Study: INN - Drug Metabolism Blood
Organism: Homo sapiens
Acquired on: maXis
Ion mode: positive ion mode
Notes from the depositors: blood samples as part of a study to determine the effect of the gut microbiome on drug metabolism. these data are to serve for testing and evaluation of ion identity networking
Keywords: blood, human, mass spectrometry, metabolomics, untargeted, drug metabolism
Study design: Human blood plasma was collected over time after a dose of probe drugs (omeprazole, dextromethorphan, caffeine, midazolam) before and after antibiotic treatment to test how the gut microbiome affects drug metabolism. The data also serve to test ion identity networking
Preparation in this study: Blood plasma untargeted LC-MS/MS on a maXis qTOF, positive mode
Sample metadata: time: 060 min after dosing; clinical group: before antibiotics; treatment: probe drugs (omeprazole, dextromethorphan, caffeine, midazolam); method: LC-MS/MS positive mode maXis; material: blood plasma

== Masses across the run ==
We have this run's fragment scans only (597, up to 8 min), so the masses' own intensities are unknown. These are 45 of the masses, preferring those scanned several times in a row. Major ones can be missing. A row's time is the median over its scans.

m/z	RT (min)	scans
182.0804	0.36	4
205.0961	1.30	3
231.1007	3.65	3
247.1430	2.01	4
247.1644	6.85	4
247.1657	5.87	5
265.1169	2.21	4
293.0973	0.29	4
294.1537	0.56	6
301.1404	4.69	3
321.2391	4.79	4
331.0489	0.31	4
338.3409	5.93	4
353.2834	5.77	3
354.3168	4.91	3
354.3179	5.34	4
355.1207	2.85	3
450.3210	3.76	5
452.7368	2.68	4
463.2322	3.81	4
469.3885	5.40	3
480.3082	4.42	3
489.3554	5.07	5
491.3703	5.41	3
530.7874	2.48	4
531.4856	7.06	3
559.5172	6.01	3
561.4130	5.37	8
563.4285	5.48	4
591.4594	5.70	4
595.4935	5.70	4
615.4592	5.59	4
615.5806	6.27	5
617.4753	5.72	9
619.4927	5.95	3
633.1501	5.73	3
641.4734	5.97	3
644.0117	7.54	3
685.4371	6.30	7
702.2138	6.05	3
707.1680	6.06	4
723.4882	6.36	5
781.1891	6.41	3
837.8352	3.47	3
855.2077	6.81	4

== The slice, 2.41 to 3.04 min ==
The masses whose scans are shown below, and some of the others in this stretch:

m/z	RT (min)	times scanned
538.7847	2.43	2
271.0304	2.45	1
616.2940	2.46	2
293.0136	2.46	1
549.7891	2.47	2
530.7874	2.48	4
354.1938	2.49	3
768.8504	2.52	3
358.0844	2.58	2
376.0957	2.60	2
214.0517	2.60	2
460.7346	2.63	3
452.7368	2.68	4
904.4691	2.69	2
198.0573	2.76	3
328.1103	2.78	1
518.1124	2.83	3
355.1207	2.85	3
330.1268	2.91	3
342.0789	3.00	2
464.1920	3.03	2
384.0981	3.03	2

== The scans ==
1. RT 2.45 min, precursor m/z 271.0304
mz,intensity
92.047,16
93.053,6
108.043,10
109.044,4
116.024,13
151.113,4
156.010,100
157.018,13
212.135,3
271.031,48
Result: Neutral formula C9H10N4O2S2 ([M+H]+); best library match sulfamethizole, SMILES Cc1nnc(NS(=O)(=O)c2ccc(N)cc2)s1.
Fragment ions: 108.043 = C6H6NO+ | 156.010 = C6H6NO2S+ | 157.018 = C4H5N4OS+ | 271.031 = C9H11N4O2S2+ precursor

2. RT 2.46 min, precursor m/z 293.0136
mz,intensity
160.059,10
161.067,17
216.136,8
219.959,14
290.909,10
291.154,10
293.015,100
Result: Appears at about the same time as scan 1, and the two masses fit one molecule, C9H10N4O2S2, as [M+H]+ there and [M+Na]+ here. [M+Na]+ of C9H10N4O2S2, probably sulfamethizole, Cc1nnc(NS(=O)(=O)c2ccc(N)cc2)s1. (p = 0.87). Likely class: Benzene and substituted derivatives. This ion alone may not settle the call.
Fragment ions: 161.067 = C7H10N2NaO+ | 293.015 = C9H10N4NaO2S2+ precursor

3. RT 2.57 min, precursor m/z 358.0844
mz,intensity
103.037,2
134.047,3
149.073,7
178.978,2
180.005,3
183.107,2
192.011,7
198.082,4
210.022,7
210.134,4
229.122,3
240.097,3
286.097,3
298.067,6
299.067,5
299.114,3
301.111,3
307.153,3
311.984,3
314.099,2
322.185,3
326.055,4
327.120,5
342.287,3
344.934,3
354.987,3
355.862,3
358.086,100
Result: Best ion formula, uncertain: C17H16N3O4S+. A better scan would help confirm this.

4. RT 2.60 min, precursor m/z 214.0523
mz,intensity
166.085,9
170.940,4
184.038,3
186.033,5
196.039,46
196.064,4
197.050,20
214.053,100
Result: Ion formula C9H12NO3S+; adduct and structure open. A better scan would help confirm this.

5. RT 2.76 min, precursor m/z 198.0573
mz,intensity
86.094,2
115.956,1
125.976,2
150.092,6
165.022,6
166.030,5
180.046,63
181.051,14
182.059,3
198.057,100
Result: Likely formula C9H11NO2S ([M+H]+, ion C9H12NO2S+). (p = 0.84).
Fragment ions: 150.092 = C9H12NO+ | 166.030 = C8H8NOS+ | 180.046 = C9H10NOS+ | 198.057 = C9H12NO2S+ precursor

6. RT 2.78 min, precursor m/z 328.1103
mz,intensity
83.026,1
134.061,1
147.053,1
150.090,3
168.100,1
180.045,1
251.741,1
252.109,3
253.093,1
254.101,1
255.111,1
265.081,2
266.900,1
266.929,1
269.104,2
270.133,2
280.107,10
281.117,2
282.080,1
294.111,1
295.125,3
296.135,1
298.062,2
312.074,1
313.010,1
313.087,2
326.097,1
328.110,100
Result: Best ion formula, uncertain: C17H18N3O2S+. (p = 0.52).
Fragment ions: 134.061 = C8H8NO+ | 147.053 = C8H7N2O+ | 150.090 = C9H12NO+ | 168.100 = C9H14NO2+ | 254.101 = C16H16NS+ | 255.111 = C15H15N2O2+ | 265.081 = C16H13N2S+ | 280.107 = C16H14N3O2+ | 298.062 = C15H12N3O2S+ | 328.110 = C17H18N3O2S+ precursor

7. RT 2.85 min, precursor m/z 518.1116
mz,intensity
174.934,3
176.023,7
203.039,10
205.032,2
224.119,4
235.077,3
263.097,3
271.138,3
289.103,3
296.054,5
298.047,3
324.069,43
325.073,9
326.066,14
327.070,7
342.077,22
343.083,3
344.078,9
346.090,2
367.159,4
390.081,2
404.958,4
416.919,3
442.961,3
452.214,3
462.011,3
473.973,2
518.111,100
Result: [M+H]+ of C24H21ClFN3O7; a weak lead is 1-hydroxymidazolam beta-glucuronide, O=C(O)C1OC(OCc2ncc3n2-c2ccc(Cl)cc2C(c2ccccc2F)=NC3)C(O)C(O)C1O or something close to it. (p = 0.62) Likely class: Benzodiazepines.

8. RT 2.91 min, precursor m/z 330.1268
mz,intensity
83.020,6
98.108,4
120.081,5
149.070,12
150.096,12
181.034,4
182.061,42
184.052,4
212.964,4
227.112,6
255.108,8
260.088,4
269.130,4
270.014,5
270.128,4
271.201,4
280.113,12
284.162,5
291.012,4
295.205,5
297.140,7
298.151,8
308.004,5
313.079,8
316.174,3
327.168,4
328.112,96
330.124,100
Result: Best ion formula, uncertain: C17H20N3O2S+.

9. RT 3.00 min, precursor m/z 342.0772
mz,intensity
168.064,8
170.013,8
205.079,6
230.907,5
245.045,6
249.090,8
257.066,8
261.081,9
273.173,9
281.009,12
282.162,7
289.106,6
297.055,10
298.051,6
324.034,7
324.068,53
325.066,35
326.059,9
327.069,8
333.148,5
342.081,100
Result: Ion formula C18H14ClFN3O+; adduct and structure open. A better scan would help confirm this.

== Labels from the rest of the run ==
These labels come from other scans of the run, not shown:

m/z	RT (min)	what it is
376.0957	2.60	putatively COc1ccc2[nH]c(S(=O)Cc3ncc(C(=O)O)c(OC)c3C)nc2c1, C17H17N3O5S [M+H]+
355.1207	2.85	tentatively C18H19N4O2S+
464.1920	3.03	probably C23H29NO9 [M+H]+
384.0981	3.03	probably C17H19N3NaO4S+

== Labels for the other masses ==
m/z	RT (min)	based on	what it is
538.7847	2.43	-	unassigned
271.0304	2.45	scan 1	putatively sulfamethizole, C9H10N4O2S2 [M+H]+, often an added standard
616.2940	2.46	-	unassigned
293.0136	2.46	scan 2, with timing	probably [M+Na]+ of the molecule that gives 271.0304 (putatively sulfamethizole), often an added standard
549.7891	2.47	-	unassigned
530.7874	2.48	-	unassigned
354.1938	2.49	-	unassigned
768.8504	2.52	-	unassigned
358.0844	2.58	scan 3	tentatively C17H16N3O4S+
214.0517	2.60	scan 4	probably C9H12NO3S+
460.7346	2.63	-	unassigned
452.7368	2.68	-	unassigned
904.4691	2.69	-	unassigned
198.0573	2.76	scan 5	probably C9H11NO2S [M+H]+
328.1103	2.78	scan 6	tentatively C17H18N3O2S+
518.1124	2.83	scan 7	tentatively 1-hydroxymidazolam beta-glucuronide or an isomer, C24H21ClFN3O7 [M+H]+
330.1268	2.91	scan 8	tentatively C17H20N3O2S+
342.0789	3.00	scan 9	probably C18H14ClFN3O+

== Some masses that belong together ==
- At 2.45 min, 2 masses probably come from one molecule, putatively sulfamethizole (C9H10N4O2S2), often an added standard: 271.0304 [M+H]+ and 293.0136 [M+Na]+.